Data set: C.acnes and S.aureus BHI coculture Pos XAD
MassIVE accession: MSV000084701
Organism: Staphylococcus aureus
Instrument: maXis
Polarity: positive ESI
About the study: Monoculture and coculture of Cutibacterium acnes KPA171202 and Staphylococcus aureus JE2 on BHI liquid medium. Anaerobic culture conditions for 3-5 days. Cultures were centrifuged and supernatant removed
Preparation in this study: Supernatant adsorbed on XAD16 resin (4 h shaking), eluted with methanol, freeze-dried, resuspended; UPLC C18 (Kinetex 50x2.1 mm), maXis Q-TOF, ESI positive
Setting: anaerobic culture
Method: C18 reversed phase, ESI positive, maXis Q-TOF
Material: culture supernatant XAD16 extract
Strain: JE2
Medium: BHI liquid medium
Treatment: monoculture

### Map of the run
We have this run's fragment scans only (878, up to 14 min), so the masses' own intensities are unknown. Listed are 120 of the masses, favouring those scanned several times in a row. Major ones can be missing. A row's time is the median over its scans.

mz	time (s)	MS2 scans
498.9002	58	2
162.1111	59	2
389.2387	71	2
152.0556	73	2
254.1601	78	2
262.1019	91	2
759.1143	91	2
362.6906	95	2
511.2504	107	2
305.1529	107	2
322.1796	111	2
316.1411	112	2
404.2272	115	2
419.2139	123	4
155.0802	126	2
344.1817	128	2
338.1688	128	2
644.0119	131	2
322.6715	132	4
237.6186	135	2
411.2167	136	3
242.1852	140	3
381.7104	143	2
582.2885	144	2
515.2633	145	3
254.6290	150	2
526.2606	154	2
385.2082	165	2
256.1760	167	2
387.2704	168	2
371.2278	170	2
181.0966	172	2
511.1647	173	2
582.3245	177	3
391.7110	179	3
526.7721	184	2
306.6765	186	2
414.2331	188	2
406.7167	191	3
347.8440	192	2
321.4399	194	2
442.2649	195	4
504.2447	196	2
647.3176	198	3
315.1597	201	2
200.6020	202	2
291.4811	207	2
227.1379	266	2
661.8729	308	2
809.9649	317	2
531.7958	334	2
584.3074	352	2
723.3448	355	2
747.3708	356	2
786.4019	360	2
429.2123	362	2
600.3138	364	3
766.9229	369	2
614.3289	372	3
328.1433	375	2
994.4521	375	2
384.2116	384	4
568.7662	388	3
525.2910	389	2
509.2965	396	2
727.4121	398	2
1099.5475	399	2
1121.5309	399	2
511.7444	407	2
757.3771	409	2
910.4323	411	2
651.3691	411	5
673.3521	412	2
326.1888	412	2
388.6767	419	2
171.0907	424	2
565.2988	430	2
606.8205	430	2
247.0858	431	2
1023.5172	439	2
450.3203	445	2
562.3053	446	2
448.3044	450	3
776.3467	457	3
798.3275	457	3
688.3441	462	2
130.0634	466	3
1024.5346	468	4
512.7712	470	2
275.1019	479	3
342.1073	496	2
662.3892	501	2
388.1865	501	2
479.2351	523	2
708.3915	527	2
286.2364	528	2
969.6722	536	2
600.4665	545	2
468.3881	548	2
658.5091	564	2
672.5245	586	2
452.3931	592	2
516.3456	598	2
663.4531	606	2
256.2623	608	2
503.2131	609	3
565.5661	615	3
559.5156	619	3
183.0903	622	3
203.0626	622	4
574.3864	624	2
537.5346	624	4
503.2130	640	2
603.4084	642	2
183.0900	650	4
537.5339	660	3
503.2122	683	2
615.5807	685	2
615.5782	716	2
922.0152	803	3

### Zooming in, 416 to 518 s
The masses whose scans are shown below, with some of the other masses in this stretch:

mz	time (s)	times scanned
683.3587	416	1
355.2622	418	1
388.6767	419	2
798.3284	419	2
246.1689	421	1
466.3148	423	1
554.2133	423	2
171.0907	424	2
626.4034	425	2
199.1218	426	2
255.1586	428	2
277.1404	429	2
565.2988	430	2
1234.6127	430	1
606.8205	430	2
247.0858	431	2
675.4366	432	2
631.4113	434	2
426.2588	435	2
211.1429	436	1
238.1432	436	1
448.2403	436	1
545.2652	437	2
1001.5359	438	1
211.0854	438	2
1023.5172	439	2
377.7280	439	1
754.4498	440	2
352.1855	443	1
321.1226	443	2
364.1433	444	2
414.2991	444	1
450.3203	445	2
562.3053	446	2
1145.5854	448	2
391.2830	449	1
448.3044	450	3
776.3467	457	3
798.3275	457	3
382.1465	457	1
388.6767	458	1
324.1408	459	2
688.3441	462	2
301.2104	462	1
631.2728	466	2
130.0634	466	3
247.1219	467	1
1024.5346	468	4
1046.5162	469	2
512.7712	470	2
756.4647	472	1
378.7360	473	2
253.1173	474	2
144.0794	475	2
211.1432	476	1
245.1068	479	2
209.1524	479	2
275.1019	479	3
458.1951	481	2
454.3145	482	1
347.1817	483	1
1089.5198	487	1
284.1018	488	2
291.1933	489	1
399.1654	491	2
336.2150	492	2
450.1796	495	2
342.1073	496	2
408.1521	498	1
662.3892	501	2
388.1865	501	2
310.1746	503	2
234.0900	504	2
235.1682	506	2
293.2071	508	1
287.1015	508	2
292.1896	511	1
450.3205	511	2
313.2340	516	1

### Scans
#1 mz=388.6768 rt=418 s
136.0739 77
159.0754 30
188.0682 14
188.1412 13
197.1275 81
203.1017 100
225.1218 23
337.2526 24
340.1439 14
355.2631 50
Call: Fragments with one fitting formula: 159.0754 C6H11N2O3+. Formula: undetermined. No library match.

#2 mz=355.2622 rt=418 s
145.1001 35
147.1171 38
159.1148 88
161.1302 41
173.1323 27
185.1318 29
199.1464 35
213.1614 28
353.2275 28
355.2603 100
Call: Fragments with one fitting formula: 145.1001 C11H13+. Formula: undetermined. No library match.

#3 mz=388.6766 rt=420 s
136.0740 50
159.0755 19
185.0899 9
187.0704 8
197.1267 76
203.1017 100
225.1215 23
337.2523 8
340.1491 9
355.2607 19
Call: Fragments with one fitting formula: 159.0755 C6H11N2O3+. Formula: undetermined. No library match.

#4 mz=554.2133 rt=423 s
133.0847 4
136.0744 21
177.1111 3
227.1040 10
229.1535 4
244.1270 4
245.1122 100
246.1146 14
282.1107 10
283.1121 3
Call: Best ion formula, uncertain: C28H32N3O9+. A better scan would help confirm this.
Fragment ions:
- 136.0744 C8H10NO+
- 227.1040 C15H15O2+
- 229.1535 C11H21N2O3+
- 244.1270 C10H18N3O4+
- 245.1122 C10H17N2O5+
- 282.1107 C17H16NO3+

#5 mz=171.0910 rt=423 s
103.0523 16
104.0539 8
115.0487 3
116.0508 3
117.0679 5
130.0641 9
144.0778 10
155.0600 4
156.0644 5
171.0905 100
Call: Ion formula C11H11N2+; adduct and structure open. A better scan would help confirm this.

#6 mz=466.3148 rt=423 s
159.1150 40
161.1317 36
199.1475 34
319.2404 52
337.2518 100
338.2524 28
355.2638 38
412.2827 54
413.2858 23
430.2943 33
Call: Ion formula C26H44NO6+; adduct and structure open. Likely class: Steroids and steroid derivatives. A better scan would help confirm this.
Fragment ions:
- 159.1150 C12H15+
- 161.1317 C12H17+
- 199.1475 C15H19+
- 319.2404 C24H31+
- 412.2827 C26H38NO3+ (3 H2O lost)

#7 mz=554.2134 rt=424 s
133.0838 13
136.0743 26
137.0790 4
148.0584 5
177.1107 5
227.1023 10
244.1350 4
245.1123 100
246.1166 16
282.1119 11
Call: Best ion formula, uncertain: C28H32N3O9+. A better scan would help confirm this.
Fragment ions:
- 136.0743 C8H10NO+
- 148.0584 C5H10NO4+
- 177.1107 C8H17O4+
- 245.1123 C10H17N2O5+
- 282.1119 C20H14N2+•

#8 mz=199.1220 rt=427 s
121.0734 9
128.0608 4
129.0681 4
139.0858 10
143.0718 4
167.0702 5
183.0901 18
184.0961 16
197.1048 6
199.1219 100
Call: Ion formula C13H15N2+; adduct and structure open. A better scan would help confirm this.

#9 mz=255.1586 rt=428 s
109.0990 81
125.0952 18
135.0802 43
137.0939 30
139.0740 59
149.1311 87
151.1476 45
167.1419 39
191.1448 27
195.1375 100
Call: Ion formula C14H23O4+; adduct and structure open. A better scan would help confirm this.
Fragment ions:
- 125.0952 C8H13O+
- 135.0802 C9H11O+
- 139.0740 C8H11O2+
- 149.1311 C11H17+
- 151.1476 C11H19+
- 167.1419 C11H19O+ (C3H4O3 lost)
- 195.1375 C12H19O2+ (C2H4O2 lost)

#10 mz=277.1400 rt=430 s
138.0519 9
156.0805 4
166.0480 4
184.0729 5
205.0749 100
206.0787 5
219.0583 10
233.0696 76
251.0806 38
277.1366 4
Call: Ion formula C14H22NaO4+; adduct and structure open. This ion alone may not settle the call. Much of the strong signal is not assigned to this ion.

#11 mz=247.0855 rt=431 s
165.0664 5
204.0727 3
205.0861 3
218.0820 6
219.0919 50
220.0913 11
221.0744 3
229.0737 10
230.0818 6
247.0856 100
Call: Ion formula C16H11N2O+; adduct and structure open. A better scan would help confirm this.

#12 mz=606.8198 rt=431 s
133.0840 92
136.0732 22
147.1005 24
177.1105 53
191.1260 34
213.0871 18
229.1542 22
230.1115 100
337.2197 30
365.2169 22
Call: Fragments with one fitting formula: 147.1005 C7H15O3+. Formula: undetermined. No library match.

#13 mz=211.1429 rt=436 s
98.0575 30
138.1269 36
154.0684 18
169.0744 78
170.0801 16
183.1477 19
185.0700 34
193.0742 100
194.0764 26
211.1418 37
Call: Best ion formula, uncertain: C11H19N2O2+. Much of the strong signal is not assigned to this ion.

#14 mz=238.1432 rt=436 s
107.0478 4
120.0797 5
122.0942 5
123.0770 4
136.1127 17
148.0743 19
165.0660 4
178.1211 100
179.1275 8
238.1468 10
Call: Ion C13H20NO3+, likely [M+H]+ of C13H19NO3; structure open. A better scan would help confirm this.
Fragment ions:
- 120.0797 C8H10N+
- 148.0743 C9H10NO+ (C4H10O2 lost)
- 178.1211 C11H16NO+ (C2H4O2 lost)

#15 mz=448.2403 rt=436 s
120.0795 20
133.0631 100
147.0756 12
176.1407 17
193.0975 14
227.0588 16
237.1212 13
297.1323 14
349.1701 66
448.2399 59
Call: Fragments with one fitting formula: 147.0756 C5H11N2O3+, 120.0795 C8H10N+. Often a marker: 120.0795 (phenylalanine immonium); isomers are possible. Formula: undetermined. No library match.

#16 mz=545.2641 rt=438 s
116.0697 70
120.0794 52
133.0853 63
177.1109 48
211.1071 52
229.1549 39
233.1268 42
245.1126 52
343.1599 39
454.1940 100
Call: Fragments with one fitting formula: 133.0853 C6H13O3+, 120.0794 C8H10N+, 116.0697 C5H10NO2+. Often a marker: 133.0853 (polyethylene glycol unit), 120.0794 (phenylalanine immonium); isomers are possible. Formula: undetermined. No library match.

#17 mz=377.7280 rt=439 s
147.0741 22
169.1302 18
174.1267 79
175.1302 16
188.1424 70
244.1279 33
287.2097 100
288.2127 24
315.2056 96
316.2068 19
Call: Fragments with one fitting formula: 174.1267 C12H16N+. Formula: undetermined. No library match.

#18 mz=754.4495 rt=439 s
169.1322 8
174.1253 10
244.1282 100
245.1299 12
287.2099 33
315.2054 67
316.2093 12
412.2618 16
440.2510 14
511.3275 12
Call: Fragments with one fitting formula: 169.1322 C9H17N2O+. Formula: undetermined. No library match.

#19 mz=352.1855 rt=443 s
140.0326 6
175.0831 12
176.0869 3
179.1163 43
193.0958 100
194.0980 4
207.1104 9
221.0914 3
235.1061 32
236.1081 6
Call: Best ion formula, uncertain: C17H26N3O5+.
Fragment ions:
- 140.0326 C6H6NO3+
- 179.1163 C10H15N2O+
- 193.0958 C10H13N2O2+
- 207.1104 C11H15N2O2+
- 235.1061 C12H15N2O3+

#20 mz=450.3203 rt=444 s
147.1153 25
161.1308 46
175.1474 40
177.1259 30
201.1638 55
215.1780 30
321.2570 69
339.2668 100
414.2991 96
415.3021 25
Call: Glycoursodeoxycholic acid, C26H43NO5, [M+H]+, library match (level 2). SMILES CC(CCC(=O)NCC(=O)O)C1CCC2C3C(O)CC4CC(O)CCC4(C)C3CCC12C Could also be glycodeoxycholic acid (CC(CCC(=O)NCC(=O)O)C1CCC2C3CCC4CC(O)CCC4(C)C3CC(O)C12C). (Lipids and lipid-like molecules > Steroids and steroid derivatives).
Fragment ions:
- 147.1153 C11H15+
- 161.1308 C12H17+
- 175.1474 C13H19+
- 177.1259 C12H17O+
- 215.1780 C16H23+
- 339.2668 C24H35O+

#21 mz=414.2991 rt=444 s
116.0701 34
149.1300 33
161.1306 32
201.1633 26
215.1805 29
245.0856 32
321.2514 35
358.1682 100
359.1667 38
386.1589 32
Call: Appears at about the same time as scan 20, and together they fit one molecule, C26H43NO5, as [M+H]+ there and [M+H-2H2O]+ here. So this ion is probably C26H40NO3+.

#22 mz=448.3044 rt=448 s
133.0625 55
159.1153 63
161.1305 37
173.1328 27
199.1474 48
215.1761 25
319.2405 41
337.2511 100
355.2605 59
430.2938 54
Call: Ion C26H42NO5+, likely [M+H]+ of C26H41NO5; structure open. Likely class: Steroids and steroid derivatives.
Fragment ions:
- 159.1153 C12H15+
- 161.1305 C12H17+
- 199.1474 C15H19+
- 319.2405 C24H31+
- 337.2511 C24H33O+
- 355.2605 C24H35O2+ (C2H7NO3 lost)

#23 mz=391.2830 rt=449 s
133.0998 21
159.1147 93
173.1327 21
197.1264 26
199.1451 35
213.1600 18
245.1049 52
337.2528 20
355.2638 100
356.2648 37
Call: Ion C24H39O4+, likely [M+H]+ of C24H38O4; structure open. Much of the strong signal is not assigned to this ion.

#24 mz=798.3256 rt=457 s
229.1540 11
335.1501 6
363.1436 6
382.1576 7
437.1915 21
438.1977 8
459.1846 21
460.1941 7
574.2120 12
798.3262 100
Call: Ion C35H49N7NaO13+, likely [M+Na]+ of C35H49N7O13; structure open. Likely class: Polypeptides. This ion alone may not settle the call.
Fragment ions:
- 229.1540 C14H22NaO+
- 798.3262 precursor

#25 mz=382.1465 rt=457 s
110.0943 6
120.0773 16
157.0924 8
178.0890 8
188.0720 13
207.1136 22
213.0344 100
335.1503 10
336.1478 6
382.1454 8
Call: Formula candidates: C22H24NO3S+, score 0.11. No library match.

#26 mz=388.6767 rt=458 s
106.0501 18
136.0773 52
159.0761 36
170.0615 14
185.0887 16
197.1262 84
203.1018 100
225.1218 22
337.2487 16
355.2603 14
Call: Formula: undetermined. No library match.

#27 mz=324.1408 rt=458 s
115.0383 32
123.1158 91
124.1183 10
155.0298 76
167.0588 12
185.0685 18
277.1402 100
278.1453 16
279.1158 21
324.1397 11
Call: Ion C14H23NNaO6+, likely [M+Na]+ of C14H23NO6; structure open.
Fragment ions:
- 115.0383 C5H7O3+
- 123.1158 C9H15+
- 155.0298 C5H8NaO4+
- 324.1397 precursor

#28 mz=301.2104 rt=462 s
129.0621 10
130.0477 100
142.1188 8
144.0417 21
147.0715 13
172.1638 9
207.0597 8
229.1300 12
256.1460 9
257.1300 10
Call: Best ion formula, uncertain: C15H29N2O4+. Much of the strong signal is not assigned to this ion.

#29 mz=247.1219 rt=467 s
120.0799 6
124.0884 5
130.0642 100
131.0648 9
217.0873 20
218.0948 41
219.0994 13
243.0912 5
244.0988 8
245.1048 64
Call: Likely 3,3'-Diindolylmethane, c1ccc2c(Cc3c[nH]c4ccccc34)c[nH]c2c1 (C17H14N2, [M+H]+).
Ranked candidates for C17H14N2 [M+H]+:
- 3,3'-Diindolylmethane, c1ccc2c(Cc3c[nH]c4ccccc34)c[nH]c2c1 (0.71)
- not listed (0.29)
Fragment ions:
- 120.0799 C8H10N+
- 130.0642 C9H8N+ indolylmethyl (quinolinium)
- 217.0873 C16H11N+•
- 218.0948 C16H12N+ (CH3N lost)

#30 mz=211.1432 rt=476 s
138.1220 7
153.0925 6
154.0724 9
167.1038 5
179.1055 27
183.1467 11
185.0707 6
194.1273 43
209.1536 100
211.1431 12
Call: Ion formula C11H19N2O2+; adduct and structure open. Much of the strong signal is not assigned to this ion.

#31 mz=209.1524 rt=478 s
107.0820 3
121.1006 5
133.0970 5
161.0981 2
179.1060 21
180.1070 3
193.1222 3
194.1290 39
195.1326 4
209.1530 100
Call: Ion C13H21O2+, likely [M+H]+ of C13H20O2; structure open. A better scan would help confirm this.
Fragment ions:
- 121.1006 C9H13+ (C4H8O2 lost)
- 179.1060 C11H15O2+ (C2H6 lost)
- 194.1290 C12H18O2+•
- 209.1530 precursor

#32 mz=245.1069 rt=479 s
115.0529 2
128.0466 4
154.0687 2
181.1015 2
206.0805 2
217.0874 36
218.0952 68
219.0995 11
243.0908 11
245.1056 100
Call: Best ion formula, uncertain: C17H13N2+. This spectrum alone may not be enough to confirm it.
Fragment ions:
- 217.0874 C16H11N+•
- 218.0952 C16H12N+ (HCN lost)
- 245.1056 precursor

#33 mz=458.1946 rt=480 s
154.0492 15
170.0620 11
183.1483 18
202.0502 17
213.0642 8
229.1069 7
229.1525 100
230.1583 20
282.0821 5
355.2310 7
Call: Fragments with one fitting formula: 154.0492 C7H8NO3+. Formula: undetermined. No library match.

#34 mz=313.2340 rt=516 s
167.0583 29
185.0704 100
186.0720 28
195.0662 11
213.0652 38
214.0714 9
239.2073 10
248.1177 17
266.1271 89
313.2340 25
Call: Formula: undetermined. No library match.

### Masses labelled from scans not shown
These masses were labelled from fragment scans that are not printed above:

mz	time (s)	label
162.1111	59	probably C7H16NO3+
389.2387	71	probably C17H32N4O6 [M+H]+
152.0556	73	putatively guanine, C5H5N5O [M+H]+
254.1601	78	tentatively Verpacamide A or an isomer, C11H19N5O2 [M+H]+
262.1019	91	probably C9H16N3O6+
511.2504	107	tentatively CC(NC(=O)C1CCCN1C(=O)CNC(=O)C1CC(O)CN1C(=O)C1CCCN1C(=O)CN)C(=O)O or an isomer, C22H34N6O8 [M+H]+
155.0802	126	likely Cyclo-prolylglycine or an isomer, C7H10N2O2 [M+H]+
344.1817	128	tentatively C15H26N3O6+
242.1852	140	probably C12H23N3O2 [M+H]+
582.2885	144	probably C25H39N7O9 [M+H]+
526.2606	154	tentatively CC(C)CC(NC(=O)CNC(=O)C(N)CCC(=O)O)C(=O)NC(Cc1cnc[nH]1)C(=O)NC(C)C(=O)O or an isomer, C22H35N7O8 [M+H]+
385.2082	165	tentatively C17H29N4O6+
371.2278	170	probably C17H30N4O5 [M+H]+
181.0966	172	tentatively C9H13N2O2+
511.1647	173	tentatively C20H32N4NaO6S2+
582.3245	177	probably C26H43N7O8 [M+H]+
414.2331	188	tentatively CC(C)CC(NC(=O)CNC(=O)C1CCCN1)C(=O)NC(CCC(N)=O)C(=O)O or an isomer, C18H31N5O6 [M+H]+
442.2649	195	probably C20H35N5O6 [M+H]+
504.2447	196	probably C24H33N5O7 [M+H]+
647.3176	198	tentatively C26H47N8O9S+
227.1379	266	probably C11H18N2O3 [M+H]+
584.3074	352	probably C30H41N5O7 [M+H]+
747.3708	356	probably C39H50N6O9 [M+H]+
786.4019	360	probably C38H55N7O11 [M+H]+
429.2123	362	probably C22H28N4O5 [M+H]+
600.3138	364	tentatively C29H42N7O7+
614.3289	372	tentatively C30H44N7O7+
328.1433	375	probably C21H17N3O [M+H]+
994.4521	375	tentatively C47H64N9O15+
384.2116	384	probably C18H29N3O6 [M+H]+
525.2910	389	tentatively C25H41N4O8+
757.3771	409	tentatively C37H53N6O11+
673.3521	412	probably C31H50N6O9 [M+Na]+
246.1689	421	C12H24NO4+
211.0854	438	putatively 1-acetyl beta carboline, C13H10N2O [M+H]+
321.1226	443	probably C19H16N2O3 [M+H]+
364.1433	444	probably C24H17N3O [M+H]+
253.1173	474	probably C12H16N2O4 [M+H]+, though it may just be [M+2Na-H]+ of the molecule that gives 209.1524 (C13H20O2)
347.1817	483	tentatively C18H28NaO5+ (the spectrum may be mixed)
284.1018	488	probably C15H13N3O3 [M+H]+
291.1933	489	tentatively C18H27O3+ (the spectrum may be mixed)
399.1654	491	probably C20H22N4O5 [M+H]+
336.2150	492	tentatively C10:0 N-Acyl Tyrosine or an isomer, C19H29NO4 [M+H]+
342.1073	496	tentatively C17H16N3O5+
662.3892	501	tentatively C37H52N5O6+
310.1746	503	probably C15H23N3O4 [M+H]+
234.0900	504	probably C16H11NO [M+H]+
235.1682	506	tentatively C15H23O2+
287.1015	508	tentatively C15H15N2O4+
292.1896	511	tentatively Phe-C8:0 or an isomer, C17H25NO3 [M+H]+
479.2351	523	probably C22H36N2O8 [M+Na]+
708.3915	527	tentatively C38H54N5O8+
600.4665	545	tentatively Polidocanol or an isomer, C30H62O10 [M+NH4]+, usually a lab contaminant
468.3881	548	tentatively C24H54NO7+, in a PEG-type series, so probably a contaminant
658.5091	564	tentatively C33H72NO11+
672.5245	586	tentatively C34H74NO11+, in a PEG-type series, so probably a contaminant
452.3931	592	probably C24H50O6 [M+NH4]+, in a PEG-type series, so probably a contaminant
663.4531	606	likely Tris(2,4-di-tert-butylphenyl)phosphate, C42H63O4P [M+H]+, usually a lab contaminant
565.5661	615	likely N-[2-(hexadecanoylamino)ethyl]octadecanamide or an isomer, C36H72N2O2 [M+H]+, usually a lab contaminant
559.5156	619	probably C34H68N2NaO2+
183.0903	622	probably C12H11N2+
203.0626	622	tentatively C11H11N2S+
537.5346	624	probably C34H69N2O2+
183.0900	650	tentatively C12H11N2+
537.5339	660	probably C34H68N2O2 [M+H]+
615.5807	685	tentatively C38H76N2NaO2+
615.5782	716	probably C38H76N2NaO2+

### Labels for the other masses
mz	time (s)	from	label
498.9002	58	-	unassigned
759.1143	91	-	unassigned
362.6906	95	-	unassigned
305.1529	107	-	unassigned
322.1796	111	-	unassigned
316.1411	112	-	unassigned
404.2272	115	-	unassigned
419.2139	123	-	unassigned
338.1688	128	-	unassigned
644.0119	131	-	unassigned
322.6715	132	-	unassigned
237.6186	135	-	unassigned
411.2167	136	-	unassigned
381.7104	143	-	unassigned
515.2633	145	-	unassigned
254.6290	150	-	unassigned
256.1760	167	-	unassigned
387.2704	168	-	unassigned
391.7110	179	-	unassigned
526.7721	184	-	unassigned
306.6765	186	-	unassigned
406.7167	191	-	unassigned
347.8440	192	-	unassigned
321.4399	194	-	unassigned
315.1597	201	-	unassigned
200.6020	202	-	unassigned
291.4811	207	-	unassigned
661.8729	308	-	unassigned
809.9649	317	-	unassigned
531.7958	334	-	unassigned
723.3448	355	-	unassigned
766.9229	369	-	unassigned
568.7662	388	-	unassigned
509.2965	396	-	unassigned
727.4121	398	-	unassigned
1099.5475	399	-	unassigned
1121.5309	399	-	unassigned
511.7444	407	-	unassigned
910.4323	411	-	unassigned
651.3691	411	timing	probably [M+H]+ of the molecule that gives 673.3521 (C31H50N6O9)
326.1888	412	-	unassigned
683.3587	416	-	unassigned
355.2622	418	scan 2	unassigned
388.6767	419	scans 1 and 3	unassigned
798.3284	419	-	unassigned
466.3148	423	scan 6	probably C26H44NO6+
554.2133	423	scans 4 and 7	tentatively C28H32N3O9+
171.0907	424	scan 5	probably C11H11N2+
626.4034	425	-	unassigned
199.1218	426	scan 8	probably C13H15N2+
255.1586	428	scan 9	probably C14H23O4+
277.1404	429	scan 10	probably C14H22NaO4+ (the spectrum may be mixed)
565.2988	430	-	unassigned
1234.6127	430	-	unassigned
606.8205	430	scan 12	unassigned
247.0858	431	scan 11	probably C16H11N2O+
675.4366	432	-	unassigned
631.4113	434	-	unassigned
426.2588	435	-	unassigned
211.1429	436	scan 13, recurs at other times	tentatively C11H19N2O2+ (the spectrum may be mixed) (perhaps background, or a peak's tail)
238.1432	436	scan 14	probably C13H19NO3 [M+H]+
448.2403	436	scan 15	unassigned
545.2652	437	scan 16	unassigned
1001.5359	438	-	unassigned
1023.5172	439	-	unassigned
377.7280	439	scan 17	unassigned
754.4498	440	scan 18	unassigned
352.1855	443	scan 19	tentatively C17H26N3O5+
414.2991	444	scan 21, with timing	probably [M+H-2H2O]+ of the molecule that gives 450.3203 (putatively Glycoursodeoxycholic acid or an isomer)
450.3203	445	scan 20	putatively Glycoursodeoxycholic acid or an isomer, C26H43NO5 [M+H]+
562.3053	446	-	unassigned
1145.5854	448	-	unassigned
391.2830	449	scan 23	probably C24H38O4 [M+H]+ (the spectrum may be mixed)
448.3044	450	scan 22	probably C26H41NO5 [M+H]+
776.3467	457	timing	probably [M+H]+ of the molecule that gives 798.3275 (C35H49N7O13)
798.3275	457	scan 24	probably C35H49N7O13 [M+Na]+
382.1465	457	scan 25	unassigned
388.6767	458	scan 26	unassigned
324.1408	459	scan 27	probably C14H23NO6 [M+Na]+
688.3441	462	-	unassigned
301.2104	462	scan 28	tentatively C15H29N2O4+ (the spectrum may be mixed)
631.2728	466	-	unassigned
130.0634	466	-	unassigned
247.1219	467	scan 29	likely 3,3'-Diindolylmethane, C17H14N2 [M+H]+
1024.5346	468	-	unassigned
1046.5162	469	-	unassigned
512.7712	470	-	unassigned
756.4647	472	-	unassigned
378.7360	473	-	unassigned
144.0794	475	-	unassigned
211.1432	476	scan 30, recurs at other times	probably C11H19N2O2+ (the spectrum may be mixed) (perhaps background, or a peak's tail)
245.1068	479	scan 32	tentatively C17H13N2+
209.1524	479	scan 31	probably C13H20O2 [M+H]+
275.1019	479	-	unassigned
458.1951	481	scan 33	unassigned
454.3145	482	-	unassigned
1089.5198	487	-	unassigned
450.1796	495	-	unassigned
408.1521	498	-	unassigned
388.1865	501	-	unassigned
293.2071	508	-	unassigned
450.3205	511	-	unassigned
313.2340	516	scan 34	unassigned
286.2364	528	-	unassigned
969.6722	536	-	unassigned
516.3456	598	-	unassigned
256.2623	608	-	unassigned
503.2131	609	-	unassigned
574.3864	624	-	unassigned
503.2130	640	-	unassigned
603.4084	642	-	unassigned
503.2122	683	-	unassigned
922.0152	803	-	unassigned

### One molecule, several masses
- At 412 s, 2 masses probably come from one molecule, C31H50N6O9: 673.3521 [M+Na]+ and 651.3691 [M+H]+.
- At 445 s, 2 masses probably come from one molecule, putatively Glycoursodeoxycholic acid or an isomer (C26H43NO5): 450.3203 [M+H]+ and 414.2991 [M+H-2H2O]+.
- At 457 s, 2 masses probably come from one molecule, C35H49N7O13: 798.3275 [M+Na]+ and 776.3467 [M+H]+.